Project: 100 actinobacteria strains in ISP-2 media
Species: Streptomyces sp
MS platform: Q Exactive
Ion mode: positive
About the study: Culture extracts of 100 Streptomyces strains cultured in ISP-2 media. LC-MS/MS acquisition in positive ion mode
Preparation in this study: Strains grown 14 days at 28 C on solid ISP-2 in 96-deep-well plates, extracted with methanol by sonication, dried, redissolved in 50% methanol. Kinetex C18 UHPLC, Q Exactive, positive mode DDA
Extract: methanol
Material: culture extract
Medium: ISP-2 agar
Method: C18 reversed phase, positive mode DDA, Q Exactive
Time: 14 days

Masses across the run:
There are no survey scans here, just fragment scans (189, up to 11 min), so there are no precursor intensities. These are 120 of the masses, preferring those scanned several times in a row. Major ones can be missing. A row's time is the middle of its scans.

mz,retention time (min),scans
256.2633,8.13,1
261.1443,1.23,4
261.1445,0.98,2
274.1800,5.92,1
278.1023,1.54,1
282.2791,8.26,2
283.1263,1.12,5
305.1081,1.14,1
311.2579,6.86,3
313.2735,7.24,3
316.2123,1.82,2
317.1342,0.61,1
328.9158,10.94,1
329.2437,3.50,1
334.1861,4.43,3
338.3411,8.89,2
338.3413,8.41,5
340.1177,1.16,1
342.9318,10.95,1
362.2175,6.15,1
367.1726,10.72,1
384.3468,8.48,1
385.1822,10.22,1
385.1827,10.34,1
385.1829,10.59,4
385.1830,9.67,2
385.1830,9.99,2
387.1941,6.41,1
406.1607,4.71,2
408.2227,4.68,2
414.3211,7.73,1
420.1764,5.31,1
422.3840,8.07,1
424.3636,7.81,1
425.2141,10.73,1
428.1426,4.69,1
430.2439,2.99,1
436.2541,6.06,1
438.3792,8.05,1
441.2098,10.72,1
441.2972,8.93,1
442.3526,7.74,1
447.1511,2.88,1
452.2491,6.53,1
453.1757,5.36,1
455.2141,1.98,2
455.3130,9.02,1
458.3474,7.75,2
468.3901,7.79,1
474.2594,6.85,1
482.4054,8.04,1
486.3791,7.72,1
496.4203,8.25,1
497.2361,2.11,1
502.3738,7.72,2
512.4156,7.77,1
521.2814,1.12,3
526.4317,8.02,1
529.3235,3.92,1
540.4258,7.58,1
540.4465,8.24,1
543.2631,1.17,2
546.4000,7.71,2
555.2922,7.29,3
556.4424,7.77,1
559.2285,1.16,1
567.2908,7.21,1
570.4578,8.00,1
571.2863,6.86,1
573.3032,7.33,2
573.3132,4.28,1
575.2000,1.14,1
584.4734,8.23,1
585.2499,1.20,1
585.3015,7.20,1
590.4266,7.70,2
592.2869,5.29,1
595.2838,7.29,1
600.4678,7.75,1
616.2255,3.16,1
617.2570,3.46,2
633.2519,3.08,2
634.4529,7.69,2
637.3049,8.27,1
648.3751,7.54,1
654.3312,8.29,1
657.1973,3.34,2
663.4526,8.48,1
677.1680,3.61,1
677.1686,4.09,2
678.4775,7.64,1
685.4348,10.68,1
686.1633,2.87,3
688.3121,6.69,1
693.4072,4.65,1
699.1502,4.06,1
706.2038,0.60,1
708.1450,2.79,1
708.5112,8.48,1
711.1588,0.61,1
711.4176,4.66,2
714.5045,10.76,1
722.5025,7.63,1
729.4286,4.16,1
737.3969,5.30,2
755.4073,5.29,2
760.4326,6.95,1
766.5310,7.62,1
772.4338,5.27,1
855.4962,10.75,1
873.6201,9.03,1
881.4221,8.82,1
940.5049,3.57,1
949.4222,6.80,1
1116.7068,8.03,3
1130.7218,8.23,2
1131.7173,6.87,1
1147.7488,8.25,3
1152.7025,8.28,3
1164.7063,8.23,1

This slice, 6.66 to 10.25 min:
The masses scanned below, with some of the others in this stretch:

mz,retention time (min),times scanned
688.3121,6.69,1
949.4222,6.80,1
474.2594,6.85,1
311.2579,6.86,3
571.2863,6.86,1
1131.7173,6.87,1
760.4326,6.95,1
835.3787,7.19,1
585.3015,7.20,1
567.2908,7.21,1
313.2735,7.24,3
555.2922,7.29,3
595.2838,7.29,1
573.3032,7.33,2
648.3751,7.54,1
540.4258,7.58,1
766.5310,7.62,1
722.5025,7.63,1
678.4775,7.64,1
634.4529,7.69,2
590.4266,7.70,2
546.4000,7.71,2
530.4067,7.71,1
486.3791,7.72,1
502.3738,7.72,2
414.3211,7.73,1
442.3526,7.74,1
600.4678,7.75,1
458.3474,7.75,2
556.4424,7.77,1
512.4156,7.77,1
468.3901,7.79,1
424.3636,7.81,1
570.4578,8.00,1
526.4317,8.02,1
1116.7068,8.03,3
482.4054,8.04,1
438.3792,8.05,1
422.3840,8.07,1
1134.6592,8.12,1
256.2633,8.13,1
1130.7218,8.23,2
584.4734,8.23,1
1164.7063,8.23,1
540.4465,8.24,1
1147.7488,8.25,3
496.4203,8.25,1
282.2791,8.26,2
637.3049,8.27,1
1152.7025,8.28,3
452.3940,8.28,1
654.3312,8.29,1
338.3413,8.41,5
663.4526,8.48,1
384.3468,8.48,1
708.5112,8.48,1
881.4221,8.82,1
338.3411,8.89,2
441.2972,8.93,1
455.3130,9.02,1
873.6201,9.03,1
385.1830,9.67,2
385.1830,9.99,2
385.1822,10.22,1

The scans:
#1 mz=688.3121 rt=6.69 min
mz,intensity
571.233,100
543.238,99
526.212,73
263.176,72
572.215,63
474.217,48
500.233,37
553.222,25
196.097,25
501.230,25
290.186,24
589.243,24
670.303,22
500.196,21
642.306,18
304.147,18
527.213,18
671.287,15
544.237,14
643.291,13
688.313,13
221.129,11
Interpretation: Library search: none. Candidate ion formulas, none certain: C31H50N3O12S+, score 0.17. Neutral losses: NH3 to 671.287, H2O to 670.303, CH3NO to 643.291, CH2O2 to 642.306.

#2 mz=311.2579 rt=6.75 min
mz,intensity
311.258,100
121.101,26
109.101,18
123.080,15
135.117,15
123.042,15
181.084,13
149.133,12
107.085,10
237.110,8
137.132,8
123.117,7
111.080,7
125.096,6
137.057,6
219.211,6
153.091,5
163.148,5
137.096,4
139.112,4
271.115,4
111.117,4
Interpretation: Tentatively the lipid MG 16:1 (C19H36O4, [M+H-H2O]+).
Peak formulas, by exact mass: 107.085 = C8H11+ | 109.101 = C8H13+ | 111.080 = C7H11O+ | 111.117 = C8H15+ | 121.101 = C9H13+ (loss of C10H22O3) | 123.080 = C8H11O+ (loss of C11H24O2) | 123.117 = C9H15+ (loss of C10H20O3) | 125.096 = C8H13O+ (loss of C11H22O2) | 135.117 = C10H15+ (loss of C9H20O3) | 137.096 = C9H13O+ (loss of C10H22O2) | 137.132 = C10H17+ (loss of C9H18O3) | 139.112 = C9H15O+ (loss of C10H20O2) | 149.133 = C11H17+ (loss of C8H18O3) | 153.091 = C9H13O2+ (loss of C10H22O) | 163.148 = C12H19+ (loss of C7H16O3) | 219.211 = C16H27+ (loss of C3H8O3) | 311.258 = C19H35O3+ precursor

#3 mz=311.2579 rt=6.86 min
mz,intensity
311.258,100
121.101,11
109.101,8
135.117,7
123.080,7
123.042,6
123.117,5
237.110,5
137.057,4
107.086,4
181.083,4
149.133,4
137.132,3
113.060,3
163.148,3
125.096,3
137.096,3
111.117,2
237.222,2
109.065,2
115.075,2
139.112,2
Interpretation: Tentatively the lipid MG 16:1 (C19H36O4, [M+H-H2O]+).
Peak formulas, by exact mass: 107.086 = C8H11+ | 109.065 = C7H9O+ | 109.101 = C8H13+ | 111.117 = C8H15+ | 113.060 = C6H9O2+ (loss of C13H26O) | 115.075 = C6H11O2+ (loss of C13H24O) | 121.101 = C9H13+ (loss of C10H22O3) | 123.080 = C8H11O+ (loss of C11H24O2) | 123.117 = C9H15+ (loss of C10H20O3) | 125.096 = C8H13O+ (loss of C11H22O2) | 135.117 = C10H15+ (loss of C9H20O3) | 137.096 = C9H13O+ (loss of C10H22O2) | 137.132 = C10H17+ (loss of C9H18O3) | 139.112 = C9H15O+ (loss of C10H20O2) | 149.133 = C11H17+ (loss of C8H18O3) | 163.148 = C12H19+ (loss of C7H16O3) | 237.222 = C16H29O+ (loss of C3H6O2) | 311.258 = C19H35O3+ precursor

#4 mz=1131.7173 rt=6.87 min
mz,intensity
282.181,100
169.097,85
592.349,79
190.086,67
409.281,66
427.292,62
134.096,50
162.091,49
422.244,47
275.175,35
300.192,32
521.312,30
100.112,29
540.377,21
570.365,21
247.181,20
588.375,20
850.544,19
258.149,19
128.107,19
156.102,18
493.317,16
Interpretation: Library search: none. Formula: undetermined. Fragments with one fitting formula: 156.102 C8H14NO2+, 134.096 C9H12N+, 100.112 C6H14N+.

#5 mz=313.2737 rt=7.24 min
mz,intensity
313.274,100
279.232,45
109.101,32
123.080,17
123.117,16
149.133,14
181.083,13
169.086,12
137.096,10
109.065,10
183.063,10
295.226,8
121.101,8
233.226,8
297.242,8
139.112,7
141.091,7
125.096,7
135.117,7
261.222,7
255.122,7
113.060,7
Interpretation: Composition C19H37O3+; not identified further.
Peak formulas, by exact mass: 109.065 = C7H9O+ | 109.101 = C8H13+ | 113.060 = C6H9O2+ | 121.101 = C9H13+ | 123.080 = C8H11O+ | 123.117 = C9H15+ (loss of C10H22O3) | 125.096 = C8H13O+ (loss of C11H24O2) | 135.117 = C10H15+ | 137.096 = C9H13O+ | 139.112 = C9H15O+ (loss of C10H22O2) | 141.091 = C8H13O2+ (loss of C11H24O) | 149.133 = C11H17+ | 233.226 = C17H29+ | 261.222 = C18H29O+ | 279.232 = C18H31O2+ | 297.242 = C18H33O3+ (loss of CH4) | 313.274 = C19H37O3+ precursor

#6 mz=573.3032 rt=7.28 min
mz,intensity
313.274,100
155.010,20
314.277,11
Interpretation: Probably LPI 16:0, C25H49O12P, as [M+H]+.
Peak formulas, by exact mass: 155.010 = C3H8O5P+ | 313.274 = C19H37O3+

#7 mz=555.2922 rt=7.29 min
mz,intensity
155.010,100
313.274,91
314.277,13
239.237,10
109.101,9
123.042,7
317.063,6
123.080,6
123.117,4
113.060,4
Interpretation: Probably LPI 16:0, C25H49O12P, as [M+H-H2O]+. A better scan would help confirm this.
Peak formulas, by exact mass: 109.101 = C8H13+ | 113.060 = C6H9O2+ | 123.080 = C8H11O+ | 123.117 = C9H15+ | 155.010 = C3H8O5P+ | 239.237 = C16H31O+ | 313.274 = C19H37O3+ | 317.063 = C9H18O10P+

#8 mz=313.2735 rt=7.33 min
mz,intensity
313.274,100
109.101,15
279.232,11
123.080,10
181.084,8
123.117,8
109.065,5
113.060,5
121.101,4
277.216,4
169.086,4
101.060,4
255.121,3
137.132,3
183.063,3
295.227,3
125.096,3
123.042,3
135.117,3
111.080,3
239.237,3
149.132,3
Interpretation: Composition C19H37O3+; not identified further.
Peak formulas, by exact mass: 101.060 = C5H9O2+ | 109.065 = C7H9O+ | 109.101 = C8H13+ | 111.080 = C7H11O+ | 113.060 = C6H9O2+ | 121.101 = C9H13+ | 123.080 = C8H11O+ | 123.117 = C9H15+ (loss of C10H22O3) | 125.096 = C8H13O+ (loss of C11H24O2) | 135.117 = C10H15+ | 137.132 = C10H17+ (loss of C9H20O3) | 149.132 = C11H17+ | 239.237 = C16H31O+ (loss of C3H6O2) | 279.232 = C18H31O2+ | 313.274 = C19H37O3+ precursor

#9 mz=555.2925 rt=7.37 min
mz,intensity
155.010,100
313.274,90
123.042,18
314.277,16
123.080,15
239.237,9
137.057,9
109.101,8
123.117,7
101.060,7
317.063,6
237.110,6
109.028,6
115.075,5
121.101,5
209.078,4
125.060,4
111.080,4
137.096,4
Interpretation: Tentatively the lipid LPI 16:0 (C25H49O12P, [M+H-H2O]+). A better scan would help confirm this.
Peak formulas, by exact mass: 101.060 = C5H9O2+ | 109.028 = C6H5O2+ | 109.101 = C8H13+ | 111.080 = C7H11O+ | 115.075 = C6H11O2+ | 121.101 = C9H13+ | 123.080 = C8H11O+ | 123.117 = C9H15+ | 125.060 = C7H9O2+ | 137.096 = C9H13O+ | 155.010 = C3H8O5P+ | 239.237 = C16H31O+ | 313.274 = C19H37O3+ | 317.063 = C9H18O10P+

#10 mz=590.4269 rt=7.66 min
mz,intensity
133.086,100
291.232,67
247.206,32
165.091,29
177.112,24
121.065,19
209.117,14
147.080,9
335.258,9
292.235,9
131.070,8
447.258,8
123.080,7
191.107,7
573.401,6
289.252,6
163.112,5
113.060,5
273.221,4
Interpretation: Tentatively CCCCCCCCCc1ccc(OCCOCCOCCOCCOCCOCCOCCOCCO)cc1 or a related isomer (C31H56O9, [M+NH4]+).
Chance of each structure for C31H56O9 [M+NH4]+: CCCCCCCCCc1ccc(OCCOCCOCCOCCOCCOCCOCCOCCO)cc1, p=0.32 | CCCCCCC(C)(C)c1ccc(OCCOCCOCCOCCOCCOCCOCCOCCO)cc1, p=0.06 | CCC(C)CCC(CC)c1ccc(OCCOCCOCCOCCOCCOCCOCCOCCO)cc1, p=0.04 | CCCCC(CCCC)c1ccc(OCCOCCOCCOCCOCCOCCOCCOCCO)cc1, p=0.04 | CCCCCC(C)(CC)c1ccc(OCCOCCOCCOCCOCCOCCOCCOCCO)cc1, p=0.03 | not listed, p=0.51
Peak formulas, by exact mass: 113.060 = C6H9O2+ | 121.065 = C8H9O+ | 123.080 = C8H11O+ | 131.070 = C6H11O3+ | 147.080 = C10H11O+ | 163.112 = C11H15O+ | 165.091 = C10H13O2+ | 191.107 = C12H15O2+ | 209.117 = C12H17O3+ | 247.206 = C17H27O+ | 273.221 = C19H29O+ | 289.252 = C20H33O+ | 291.232 = C19H31O2+ | 447.258 = C22H39O9+ (loss of C9H21N) | 573.401 = C31H57O9+ (loss of NH3)

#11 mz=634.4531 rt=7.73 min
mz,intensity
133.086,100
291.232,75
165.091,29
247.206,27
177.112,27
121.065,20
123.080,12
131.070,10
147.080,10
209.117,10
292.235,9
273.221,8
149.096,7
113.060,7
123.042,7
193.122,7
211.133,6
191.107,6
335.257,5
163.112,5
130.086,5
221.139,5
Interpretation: [M+NH4]+ of C33H60O10; best candidate, uncertain: Nonoxynol-9, CCCCCCCCCc1ccc(OCCOCCOCCOCCOCCOCCOCCOCCOCCO)cc1. Class: Phenol ethers.
Chance of each structure for C33H60O10 [M+NH4]+: Nonoxynol-9, CCCCCCCCCc1ccc(OCCOCCOCCOCCOCCOCCOCCOCCOCCO)cc1, p=0.64 | CCC(C)CC(C)(CC)c1ccc(OCCOCCOCCOCCOCCOCCOCCOCCOCCO)cc1, p=0.06 | CCC(C)CCC(CC)c1ccc(OCCOCCOCCOCCOCCOCCOCCOCCOCCO)cc1, p=0.05 | CCCCCCC(C)(C)c1ccc(OCCOCCOCCOCCOCCOCCOCCOCCOCCO)cc1, p=0.04 | not listed, p=0.21
Peak formulas, by exact mass: 113.060 = C6H9O2+ | 121.065 = C8H9O+ | 123.080 = C8H11O+ | 131.070 = C6H11O3+ | 133.086 = C6H13O3+ | 147.080 = C10H11O+ | 149.096 = C10H13O+ | 163.112 = C11H15O+ | 165.091 = C10H13O2+ | 177.112 = C8H17O4+ | 191.107 = C12H15O2+ | 193.122 = C12H17O2+ | 209.117 = C12H17O3+ | 211.133 = C12H19O3+ | 221.139 = C10H21O5+ | 247.206 = C17H27O+ | 273.221 = C19H29O+ | 291.232 = C19H31O2+ | 335.257 = C21H35O3+

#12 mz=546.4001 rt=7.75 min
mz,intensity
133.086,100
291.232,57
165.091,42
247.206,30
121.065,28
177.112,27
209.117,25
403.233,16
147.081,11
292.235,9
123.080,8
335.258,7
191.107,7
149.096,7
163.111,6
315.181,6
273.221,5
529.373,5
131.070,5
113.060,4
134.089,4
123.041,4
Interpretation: Tentatively CCCCCCCCCc1ccc(OCCOCCOCCOCCOCCOCCOCCO)cc1 or a related isomer (C29H52O8, [M+NH4]+).
Chance of each structure for C29H52O8 [M+NH4]+: CCCCCCCCCc1ccc(OCCOCCOCCOCCOCCOCCOCCO)cc1, p=0.21 | CCCCCCC(C)(C)c1ccc(OCCOCCOCCOCCOCCOCCOCCO)cc1, p=0.17 | not listed, p=0.62
Peak formulas, by exact mass: 113.060 = C6H9O2+ | 121.065 = C8H9O+ | 123.080 = C8H11O+ | 131.070 = C6H11O3+ | 147.081 = C10H11O+ | 149.096 = C10H13O+ | 163.111 = C11H15O+ | 165.091 = C10H13O2+ | 191.107 = C12H15O2+ | 209.117 = C12H17O3+ | 247.206 = C17H27O+ | 273.221 = C19H29O+ | 291.232 = C19H31O2+ | 315.181 = C16H27O6+ | 403.233 = C20H35O8+ (loss of C9H21N) | 529.373 = C29H53O8+ (loss of NH3)

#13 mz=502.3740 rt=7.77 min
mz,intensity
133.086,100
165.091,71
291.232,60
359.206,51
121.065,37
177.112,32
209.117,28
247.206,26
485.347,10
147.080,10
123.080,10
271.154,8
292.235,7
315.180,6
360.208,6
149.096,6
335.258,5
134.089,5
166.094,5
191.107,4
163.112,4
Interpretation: Tentatively CCCCCCCCCc1ccc(OCCOCCOCCOCCOCCOCCO)cc1 or a related isomer (C27H48O7, [M+NH4]+). Class: Benzene and substituted derivatives.
Chance of each structure for C27H48O7 [M+NH4]+: CCCCCCCCCc1ccc(OCCOCCOCCOCCOCCOCCO)cc1, p=0.37 | CCCCCCC(C)(C)c1ccc(OCCOCCOCCOCCOCCOCCO)cc1, p=0.29 | CCC(C)CCC(CC)c1ccc(OCCOCCOCCOCCOCCOCCO)cc1, p=0.04 | not listed, p=0.30
Peak formulas, by exact mass: 121.065 = C8H9O+ | 123.080 = C8H11O+ | 147.080 = C10H11O+ | 149.096 = C10H13O+ | 163.112 = C11H15O+ | 165.091 = C10H13O2+ | 191.107 = C12H15O2+ | 209.117 = C12H17O3+ | 247.206 = C17H27O+ | 271.154 = C14H23O5+ | 315.180 = C16H27O6+ (loss of C11H25NO) | 359.206 = C18H31O7+ (loss of C9H21N) | 485.347 = C27H49O7+ (loss of NH3)

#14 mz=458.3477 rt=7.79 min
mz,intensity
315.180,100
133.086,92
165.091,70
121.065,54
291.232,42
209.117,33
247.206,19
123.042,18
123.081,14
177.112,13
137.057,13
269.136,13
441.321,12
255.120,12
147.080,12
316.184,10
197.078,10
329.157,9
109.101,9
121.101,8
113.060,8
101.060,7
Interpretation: Tentatively CCCCCCC(C)(C)c1ccc(OCCOCCOCCOCCOCCO)cc1 or a related isomer (C25H44O6, [M+NH4]+). Class: Benzene and substituted derivatives.
Chance of each structure for C25H44O6 [M+NH4]+: CCCCCCC(C)(C)c1ccc(OCCOCCOCCOCCOCCO)cc1, p=0.43 | CCCCCCCCCc1ccc(OCCOCCOCCOCCOCCO)cc1, p=0.11 | CCCCCC(C)(CC)c1ccc(OCCOCCOCCOCCOCCO)cc1, p=0.04 | CCC(C)CCC(CC)c1ccc(OCCOCCOCCOCCOCCO)cc1, p=0.04 | not listed, p=0.38
Peak formulas, by exact mass: 101.060 = C5H9O2+ | 109.101 = C8H13+ | 113.060 = C6H9O2+ | 121.065 = C8H9O+ | 121.101 = C9H13+ | 123.081 = C8H11O+ | 147.080 = C10H11O+ | 165.091 = C10H13O2+ | 209.117 = C12H17O3+ | 247.206 = C17H27O+ | 315.180 = C16H27O6+ (loss of C9H21N) | 441.321 = C25H45O6+ (loss of NH3)

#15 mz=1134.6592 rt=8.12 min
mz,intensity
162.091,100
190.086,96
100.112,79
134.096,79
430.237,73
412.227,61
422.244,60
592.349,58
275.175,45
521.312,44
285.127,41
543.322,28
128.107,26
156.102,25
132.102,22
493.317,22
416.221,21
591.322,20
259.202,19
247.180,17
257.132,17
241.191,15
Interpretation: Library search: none. Formula: undetermined. Fragments with one fitting formula: 134.096 C9H12N+, 100.112 C6H14N+.

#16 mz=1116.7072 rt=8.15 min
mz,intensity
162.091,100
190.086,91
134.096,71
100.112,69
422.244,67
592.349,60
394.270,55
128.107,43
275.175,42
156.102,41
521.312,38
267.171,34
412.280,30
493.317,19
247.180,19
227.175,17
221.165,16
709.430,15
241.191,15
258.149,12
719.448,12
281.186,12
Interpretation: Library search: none. Formula: undetermined. Fragments with one fitting formula: 134.096 C9H12N+, 100.112 C6H14N+.

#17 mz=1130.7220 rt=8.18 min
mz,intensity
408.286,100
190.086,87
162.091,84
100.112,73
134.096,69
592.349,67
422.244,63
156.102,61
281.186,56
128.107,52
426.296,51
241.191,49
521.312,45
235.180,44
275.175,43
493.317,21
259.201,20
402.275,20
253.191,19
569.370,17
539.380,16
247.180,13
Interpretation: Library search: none. Formula: undetermined. Fragments with one fitting formula: 134.096 C9H12N+, 100.112 C6H14N+.

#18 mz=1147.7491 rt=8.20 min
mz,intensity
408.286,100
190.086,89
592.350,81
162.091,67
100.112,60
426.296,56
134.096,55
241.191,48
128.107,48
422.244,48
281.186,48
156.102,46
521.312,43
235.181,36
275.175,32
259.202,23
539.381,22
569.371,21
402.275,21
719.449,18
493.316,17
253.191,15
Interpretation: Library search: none. Formula: undetermined. Fragments with one fitting formula: 156.102 C8H14NO2+, 134.096 C9H12N+, 100.112 C6H14N+.

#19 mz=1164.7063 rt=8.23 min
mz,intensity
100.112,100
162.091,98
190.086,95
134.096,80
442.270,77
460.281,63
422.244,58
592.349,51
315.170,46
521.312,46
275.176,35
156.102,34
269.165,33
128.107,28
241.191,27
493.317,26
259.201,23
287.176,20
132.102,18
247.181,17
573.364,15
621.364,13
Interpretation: Tentative composition C59H103N3NaO18+. Another ion of the same compound would help confirm this.
Peak formulas, by exact mass: 100.112 = C6H14N+ | 128.107 = C7H14NO+ | 132.102 = C6H14NO2+ | 134.096 = C9H12N+ | 156.102 = C8H14NO2+ | 162.091 = C10H12NO+ | 190.086 = C11H12NO2+ | 241.191 = C13H25N2O2+ | 247.181 = C15H23N2O+ | 259.201 = C13H27N2O3+ | 269.165 = C17H21N2O+

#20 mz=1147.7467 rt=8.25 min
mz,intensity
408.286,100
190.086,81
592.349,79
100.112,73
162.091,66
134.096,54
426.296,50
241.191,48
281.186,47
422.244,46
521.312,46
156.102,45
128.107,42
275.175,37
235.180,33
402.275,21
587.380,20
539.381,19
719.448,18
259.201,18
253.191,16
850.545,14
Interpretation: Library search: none. Formula: undetermined. Fragments with one fitting formula: 156.102 C8H14NO2+, 134.096 C9H12N+, 100.112 C6H14N+.

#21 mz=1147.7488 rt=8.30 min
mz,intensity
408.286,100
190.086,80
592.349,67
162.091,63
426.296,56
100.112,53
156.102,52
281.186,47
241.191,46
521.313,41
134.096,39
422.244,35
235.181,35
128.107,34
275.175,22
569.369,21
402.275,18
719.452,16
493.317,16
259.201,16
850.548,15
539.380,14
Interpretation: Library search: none. Formula: undetermined. Fragments with one fitting formula: 156.102 C8H14NO2+, 134.096 C9H12N+, 100.112 C6H14N+.

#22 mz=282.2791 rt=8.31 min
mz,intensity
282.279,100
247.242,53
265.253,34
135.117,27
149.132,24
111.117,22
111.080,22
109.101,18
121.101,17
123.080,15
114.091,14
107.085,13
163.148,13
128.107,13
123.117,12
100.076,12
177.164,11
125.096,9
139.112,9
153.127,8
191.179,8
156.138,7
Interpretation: Tentatively the lipid FA 18:1 amide (C18H35NO, [M+H]+).
Peak formulas, by exact mass: 100.076 = C5H10NO+ (loss of C13H26) | 107.085 = C8H11+ | 109.101 = C8H13+ (loss of C10H23NO) | 111.080 = C7H11O+ (loss of C11H25N) | 111.117 = C8H15+ (loss of C10H21NO) | 114.091 = C6H12NO+ (loss of C12H24) | 121.101 = C9H13+ | 123.080 = C8H11O+ | 123.117 = C9H15+ (loss of C9H21NO) | 125.096 = C8H13O+ (loss of C10H23N) | 128.107 = C7H14NO+ (loss of C11H22) | 135.117 = C10H15+ | 139.112 = C9H15O+ (loss of C9H21N) | 149.132 = C11H17+ | 153.127 = C10H17O+ (loss of C8H19N) | 156.138 = C9H18NO+ (loss of C9H18) | 247.242 = C18H31+ (loss of H2O + NH3) | 265.253 = C18H33O+ (loss of NH3) | 282.279 = C18H36NO+ precursor

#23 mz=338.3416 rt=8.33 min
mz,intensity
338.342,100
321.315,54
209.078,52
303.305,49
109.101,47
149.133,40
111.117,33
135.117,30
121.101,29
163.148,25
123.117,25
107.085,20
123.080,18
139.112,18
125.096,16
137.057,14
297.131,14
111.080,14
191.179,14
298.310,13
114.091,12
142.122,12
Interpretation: Tentatively the lipid FA 22:1 amide (C22H43NO, [M+H]+).
Peak formulas, by exact mass: 107.085 = C8H11+ | 109.101 = C8H13+ | 111.080 = C7H11O+ | 111.117 = C8H15+ | 114.091 = C6H12NO+ | 121.101 = C9H13+ | 123.080 = C8H11O+ | 123.117 = C9H15+ | 125.096 = C8H13O+ | 135.117 = C10H15+ | 139.112 = C9H15O+ (loss of C13H29N) | 142.122 = C8H16NO+ (loss of C14H28) | 149.133 = C11H17+ | 163.148 = C12H19+ | 298.310 = C19H40NO+ (loss of C3H4) | 303.305 = C22H39+ (loss of H2O + NH3) | 321.315 = C22H41O+ (loss of NH3) | 338.342 = C22H44NO+ precursor

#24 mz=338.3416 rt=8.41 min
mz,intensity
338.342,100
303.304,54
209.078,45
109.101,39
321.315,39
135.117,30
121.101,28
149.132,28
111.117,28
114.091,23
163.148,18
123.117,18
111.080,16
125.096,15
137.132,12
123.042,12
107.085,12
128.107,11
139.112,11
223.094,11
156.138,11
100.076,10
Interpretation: Tentatively the lipid FA 22:1 amide (C22H43NO, [M+H]+).
Peak formulas, by exact mass: 100.076 = C5H10NO+ | 107.085 = C8H11+ | 109.101 = C8H13+ | 111.080 = C7H11O+ | 111.117 = C8H15+ | 114.091 = C6H12NO+ | 121.101 = C9H13+ | 123.117 = C9H15+ | 125.096 = C8H13O+ | 128.107 = C7H14NO+ | 135.117 = C10H15+ | 137.132 = C10H17+ | 139.112 = C9H15O+ (loss of C13H29N) | 149.132 = C11H17+ | 156.138 = C9H18NO+ (loss of C13H26) | 163.148 = C12H19+ | 303.304 = C22H39+ (loss of H2O + NH3) | 321.315 = C22H41O+ (loss of NH3) | 338.342 = C22H44NO+ precursor

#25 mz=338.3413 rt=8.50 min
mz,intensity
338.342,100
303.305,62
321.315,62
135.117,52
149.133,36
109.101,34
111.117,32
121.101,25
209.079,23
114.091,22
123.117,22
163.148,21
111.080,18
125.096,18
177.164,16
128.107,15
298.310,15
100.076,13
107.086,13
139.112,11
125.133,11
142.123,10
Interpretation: C22H43NO, [M+H]+: FA 22:1 amide or an isomer (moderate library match). (fatty acid amide).
Peak formulas, by exact mass: 109.101 = C8H13+ | 111.117 = C8H15+ | 114.091 = C6H12NO+ | 121.101 = C9H13+ | 123.117 = C9H15+ | 125.133 = C9H17+ | 128.107 = C7H14NO+ | 135.117 = C10H15+ | 139.112 = C9H15O+ (loss of C13H29N) | 142.123 = C8H16NO+ (loss of C14H28) | 149.133 = C11H17+ | 163.148 = C12H19+ | 177.164 = C13H21+ | 303.305 = C22H39+ (loss of H2O + NH3) | 321.315 = C22H41O+ (loss of NH3) | 338.342 = C22H44NO+ precursor

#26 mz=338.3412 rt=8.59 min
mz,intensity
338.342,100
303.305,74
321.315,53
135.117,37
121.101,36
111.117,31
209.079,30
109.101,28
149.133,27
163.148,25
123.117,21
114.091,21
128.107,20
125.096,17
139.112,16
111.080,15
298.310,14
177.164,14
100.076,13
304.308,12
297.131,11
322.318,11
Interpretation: C22H43NO, [M+H]+: FA 22:1 amide or an isomer (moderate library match). (fatty acid amide).
Peak formulas, by exact mass: 109.101 = C8H13+ | 111.117 = C8H15+ | 114.091 = C6H12NO+ | 121.101 = C9H13+ | 123.117 = C9H15+ | 128.107 = C7H14NO+ | 135.117 = C10H15+ | 139.112 = C9H15O+ (loss of C13H29N) | 149.133 = C11H17+ | 163.148 = C12H19+ | 177.164 = C13H21+ | 303.305 = C22H39+ (loss of H2O + NH3) | 321.315 = C22H41O+ (loss of NH3) | 338.342 = C22H44NO+ precursor

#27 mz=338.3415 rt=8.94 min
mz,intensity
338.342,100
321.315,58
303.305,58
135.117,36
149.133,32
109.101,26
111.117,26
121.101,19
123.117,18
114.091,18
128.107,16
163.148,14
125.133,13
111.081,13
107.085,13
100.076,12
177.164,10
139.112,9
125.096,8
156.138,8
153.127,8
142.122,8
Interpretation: C22H43NO, seen as [M+H]+: FA 22:1 amide. Class: fatty acid amide.
Peak formulas, by exact mass: 109.101 = C8H13+ | 111.117 = C8H15+ | 114.091 = C6H12NO+ | 121.101 = C9H13+ | 123.117 = C9H15+ | 125.133 = C9H17+ | 128.107 = C7H14NO+ | 135.117 = C10H15+ | 139.112 = C9H15O+ (loss of C13H29N) | 142.122 = C8H16NO+ (loss of C14H28) | 149.133 = C11H17+ | 153.127 = C10H17O+ (loss of C12H27N) | 156.138 = C9H18NO+ (loss of C13H26) | 163.148 = C12H19+ | 177.164 = C13H21+ | 303.305 = C22H39+ (loss of H2O + NH3) | 321.315 = C22H41O+ (loss of NH3) | 338.342 = C22H44NO+ precursor

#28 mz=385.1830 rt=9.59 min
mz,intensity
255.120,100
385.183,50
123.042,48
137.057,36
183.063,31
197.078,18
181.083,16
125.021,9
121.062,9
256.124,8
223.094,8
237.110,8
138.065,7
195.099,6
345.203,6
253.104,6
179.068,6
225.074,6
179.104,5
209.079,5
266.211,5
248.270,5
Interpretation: Tentative composition C17H30NaO8+.
Peak formulas, by exact mass: 121.062 = C6H10NaO+ | 123.042 = C5H8NaO2+ | 125.021 = C4H6NaO3+ | 137.057 = C6H10NaO2+ | 179.068 = C8H12NaO3+ | 179.104 = C9H16NaO2+ | 181.083 = C8H14NaO3+ | 183.063 = C7H12NaO4+ | 195.099 = C9H16NaO3+ (loss of C8H14O5) | 197.078 = C8H14NaO4+ (loss of C9H16O4) | 209.079 = C9H14NaO4+ (loss of C8H16O4) | 223.094 = C10H16NaO4+ (loss of C7H14O4) | 225.074 = C9H14NaO5+ (loss of C8H16O3) | 237.110 = C11H18NaO4+ (loss of C6H12O4) | 253.104 = C11H18NaO5+ (loss of C6H12O3) | 255.120 = C11H20NaO5+ (loss of C6H10O3) | 385.183 = C17H30NaO8+ precursor

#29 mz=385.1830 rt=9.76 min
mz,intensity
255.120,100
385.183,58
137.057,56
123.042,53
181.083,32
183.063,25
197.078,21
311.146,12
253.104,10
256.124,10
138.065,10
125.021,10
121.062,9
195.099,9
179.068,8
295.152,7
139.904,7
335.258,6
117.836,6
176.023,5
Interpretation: Tentative composition C17H30NaO8+.
Peak formulas, by exact mass: 121.062 = C6H10NaO+ | 123.042 = C5H8NaO2+ | 125.021 = C4H6NaO3+ | 137.057 = C6H10NaO2+ | 179.068 = C8H12NaO3+ | 181.083 = C8H14NaO3+ | 183.063 = C7H12NaO4+ | 195.099 = C9H16NaO3+ (loss of C8H14O5) | 197.078 = C8H14NaO4+ (loss of C9H16O4) | 253.104 = C11H18NaO5+ (loss of C6H12O3) | 255.120 = C11H20NaO5+ (loss of C6H10O3) | 295.152 = C14H24NaO5+ (loss of C3H6O3) | 311.146 = C14H24NaO6+ (loss of C3H6O2) | 385.183 = C17H30NaO8+ precursor

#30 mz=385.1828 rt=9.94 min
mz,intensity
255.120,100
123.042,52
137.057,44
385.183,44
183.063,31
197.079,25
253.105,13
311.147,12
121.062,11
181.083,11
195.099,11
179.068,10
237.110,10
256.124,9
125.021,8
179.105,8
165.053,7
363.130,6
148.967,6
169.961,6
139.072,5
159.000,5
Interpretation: Tentative composition C17H30NaO8+.
Peak formulas, by exact mass: 121.062 = C6H10NaO+ | 123.042 = C5H8NaO2+ | 125.021 = C4H6NaO3+ | 137.057 = C6H10NaO2+ | 139.072 = C6H12NaO2+ | 165.053 = C7H10NaO3+ | 179.068 = C8H12NaO3+ | 179.105 = C9H16NaO2+ | 181.083 = C8H14NaO3+ | 183.063 = C7H12NaO4+ | 195.099 = C9H16NaO3+ (loss of C8H14O5) | 197.079 = C8H14NaO4+ (loss of C9H16O4) | 237.110 = C11H18NaO4+ (loss of C6H12O4) | 253.105 = C11H18NaO5+ (loss of C6H12O3) | 255.120 = C11H20NaO5+ (loss of C6H10O3) | 311.147 = C14H24NaO6+ (loss of C3H6O2) | 385.183 = C17H30NaO8+ precursor

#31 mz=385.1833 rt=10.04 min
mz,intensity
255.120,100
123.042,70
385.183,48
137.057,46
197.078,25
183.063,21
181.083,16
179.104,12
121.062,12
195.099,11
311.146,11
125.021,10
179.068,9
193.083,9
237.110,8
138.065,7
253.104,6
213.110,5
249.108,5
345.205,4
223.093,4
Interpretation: Tentative composition C17H30NaO8+.
Peak formulas, by exact mass: 121.062 = C6H10NaO+ | 123.042 = C5H8NaO2+ | 125.021 = C4H6NaO3+ | 137.057 = C6H10NaO2+ | 179.068 = C8H12NaO3+ | 179.104 = C9H16NaO2+ | 181.083 = C8H14NaO3+ | 183.063 = C7H12NaO4+ | 193.083 = C9H14NaO3+ (loss of C8H16O5) | 195.099 = C9H16NaO3+ (loss of C8H14O5) | 197.078 = C8H14NaO4+ (loss of C9H16O4) | 213.110 = C9H18NaO4+ (loss of C8H12O4) | 223.093 = C10H16NaO4+ (loss of C7H14O4) | 237.110 = C11H18NaO4+ (loss of C6H12O4) | 253.104 = C11H18NaO5+ (loss of C6H12O3) | 255.120 = C11H20NaO5+ (loss of C6H10O3) | 311.146 = C14H24NaO6+ (loss of C3H6O2) | 385.183 = C17H30NaO8+ precursor

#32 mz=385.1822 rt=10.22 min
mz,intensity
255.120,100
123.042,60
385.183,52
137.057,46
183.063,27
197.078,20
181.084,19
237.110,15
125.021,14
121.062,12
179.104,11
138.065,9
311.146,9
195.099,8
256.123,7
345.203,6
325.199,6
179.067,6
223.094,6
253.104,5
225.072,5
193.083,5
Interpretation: Tentative composition C17H30NaO8+.
Peak formulas, by exact mass: 121.062 = C6H10NaO+ | 123.042 = C5H8NaO2+ | 125.021 = C4H6NaO3+ | 137.057 = C6H10NaO2+ | 179.067 = C8H12NaO3+ | 179.104 = C9H16NaO2+ | 181.084 = C8H14NaO3+ | 183.063 = C7H12NaO4+ | 193.083 = C9H14NaO3+ (loss of C8H16O5) | 195.099 = C9H16NaO3+ (loss of C8H14O5) | 197.078 = C8H14NaO4+ (loss of C9H16O4) | 223.094 = C10H16NaO4+ (loss of C7H14O4) | 225.072 = C9H14NaO5+ (loss of C8H16O3) | 237.110 = C11H18NaO4+ (loss of C6H12O4) | 253.104 = C11H18NaO5+ (loss of C6H12O3) | 255.120 = C11H20NaO5+ (loss of C6H10O3) | 311.146 = C14H24NaO6+ (loss of C3H6O2) | 385.183 = C17H30NaO8+ precursor

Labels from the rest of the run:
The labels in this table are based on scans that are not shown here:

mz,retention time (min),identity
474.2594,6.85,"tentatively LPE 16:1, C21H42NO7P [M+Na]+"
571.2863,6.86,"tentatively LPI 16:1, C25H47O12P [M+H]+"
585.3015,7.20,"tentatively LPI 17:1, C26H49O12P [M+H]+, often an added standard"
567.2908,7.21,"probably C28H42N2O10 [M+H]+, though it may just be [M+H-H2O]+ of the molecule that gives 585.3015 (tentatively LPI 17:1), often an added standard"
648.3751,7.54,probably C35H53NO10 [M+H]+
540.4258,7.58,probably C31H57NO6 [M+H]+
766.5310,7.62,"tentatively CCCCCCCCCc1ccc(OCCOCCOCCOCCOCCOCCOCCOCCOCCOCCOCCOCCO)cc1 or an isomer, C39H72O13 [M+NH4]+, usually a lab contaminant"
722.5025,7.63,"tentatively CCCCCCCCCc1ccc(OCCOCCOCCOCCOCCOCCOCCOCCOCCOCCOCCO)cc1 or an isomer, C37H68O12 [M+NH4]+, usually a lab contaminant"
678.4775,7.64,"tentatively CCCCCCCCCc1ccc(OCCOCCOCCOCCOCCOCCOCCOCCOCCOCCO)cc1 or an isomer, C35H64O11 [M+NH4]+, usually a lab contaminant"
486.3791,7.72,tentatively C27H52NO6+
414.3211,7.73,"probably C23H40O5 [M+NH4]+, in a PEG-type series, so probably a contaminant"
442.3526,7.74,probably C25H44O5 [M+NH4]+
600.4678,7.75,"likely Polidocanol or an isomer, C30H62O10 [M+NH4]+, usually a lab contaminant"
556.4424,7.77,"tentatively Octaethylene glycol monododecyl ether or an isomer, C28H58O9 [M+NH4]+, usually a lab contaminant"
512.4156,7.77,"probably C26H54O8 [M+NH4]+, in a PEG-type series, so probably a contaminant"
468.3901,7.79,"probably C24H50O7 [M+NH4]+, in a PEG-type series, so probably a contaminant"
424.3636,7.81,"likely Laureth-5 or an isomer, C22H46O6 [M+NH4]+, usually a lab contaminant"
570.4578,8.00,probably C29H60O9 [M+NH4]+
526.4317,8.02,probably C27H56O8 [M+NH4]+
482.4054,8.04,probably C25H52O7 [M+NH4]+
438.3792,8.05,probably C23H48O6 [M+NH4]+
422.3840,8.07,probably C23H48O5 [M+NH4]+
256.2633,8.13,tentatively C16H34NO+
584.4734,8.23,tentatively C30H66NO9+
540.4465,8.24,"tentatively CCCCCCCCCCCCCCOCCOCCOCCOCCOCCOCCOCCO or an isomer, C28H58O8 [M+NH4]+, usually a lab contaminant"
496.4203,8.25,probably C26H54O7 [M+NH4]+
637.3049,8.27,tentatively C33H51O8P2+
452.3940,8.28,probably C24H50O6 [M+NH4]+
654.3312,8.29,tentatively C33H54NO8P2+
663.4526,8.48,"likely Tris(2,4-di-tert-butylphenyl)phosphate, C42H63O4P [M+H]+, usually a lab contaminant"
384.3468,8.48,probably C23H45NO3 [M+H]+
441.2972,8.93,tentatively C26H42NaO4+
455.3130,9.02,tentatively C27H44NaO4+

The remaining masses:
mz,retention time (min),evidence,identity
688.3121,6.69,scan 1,not assigned
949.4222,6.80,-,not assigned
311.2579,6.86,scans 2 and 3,"tentatively MG 16:1, C19H36O4 [M+H-H2O]+"
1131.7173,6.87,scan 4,not assigned
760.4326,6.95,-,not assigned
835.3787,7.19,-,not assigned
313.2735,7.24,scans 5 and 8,C19H37O3+
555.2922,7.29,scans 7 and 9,"likely LPI 16:0, C25H49O12P [M+H-H2O]+"
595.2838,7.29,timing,probably [M+Na]+ of the molecule that gives 573.3032 (likely LPI 16:0)
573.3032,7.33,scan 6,"likely LPI 16:0, C25H49O12P [M+H]+"
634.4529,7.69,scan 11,"tentatively Nonoxynol-9, C33H60O10 [M+NH4]+, usually a lab contaminant"
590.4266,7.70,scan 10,"tentatively CCCCCCCCCc1ccc(OCCOCCOCCOCCOCCOCCOCCOCCO)cc1 or an isomer, C31H56O9 [M+NH4]+, usually a lab contaminant"
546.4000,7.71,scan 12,"tentatively CCCCCCCCCc1ccc(OCCOCCOCCOCCOCCOCCOCCO)cc1 or an isomer, C29H52O8 [M+NH4]+, usually a lab contaminant"
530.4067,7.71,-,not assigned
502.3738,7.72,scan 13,"tentatively CCCCCCCCCc1ccc(OCCOCCOCCOCCOCCOCCO)cc1 or an isomer, C27H48O7 [M+NH4]+, usually a lab contaminant"
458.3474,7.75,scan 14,"tentatively CCCCCCC(C)(C)c1ccc(OCCOCCOCCOCCOCCO)cc1 or an isomer, C25H44O6 [M+NH4]+, usually a lab contaminant"
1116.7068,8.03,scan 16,not assigned
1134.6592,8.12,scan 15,not assigned
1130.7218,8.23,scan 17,not assigned
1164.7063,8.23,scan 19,tentatively C59H103N3NaO18+
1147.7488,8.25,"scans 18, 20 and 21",not assigned
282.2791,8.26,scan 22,"tentatively FA 18:1 amide, C18H35NO [M+H]+, usually a lab contaminant"
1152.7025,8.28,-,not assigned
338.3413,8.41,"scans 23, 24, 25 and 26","tentatively FA 22:1 amide, C22H43NO [M+H]+, usually a lab contaminant"
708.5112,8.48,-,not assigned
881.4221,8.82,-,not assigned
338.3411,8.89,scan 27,"putatively FA 22:1 amide, C22H43NO [M+H]+, usually a lab contaminant"
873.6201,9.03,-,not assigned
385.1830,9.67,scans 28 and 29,tentatively C17H30NaO8+
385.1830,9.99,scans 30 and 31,tentatively C17H30NaO8+
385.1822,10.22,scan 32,tentatively C17H30NaO8+

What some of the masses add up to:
- At 7.33 min, 2 masses probably come from one molecule, likely LPI 16:0 (C25H49O12P): 573.3032 [M+H]+ and 595.2838 [M+Na]+.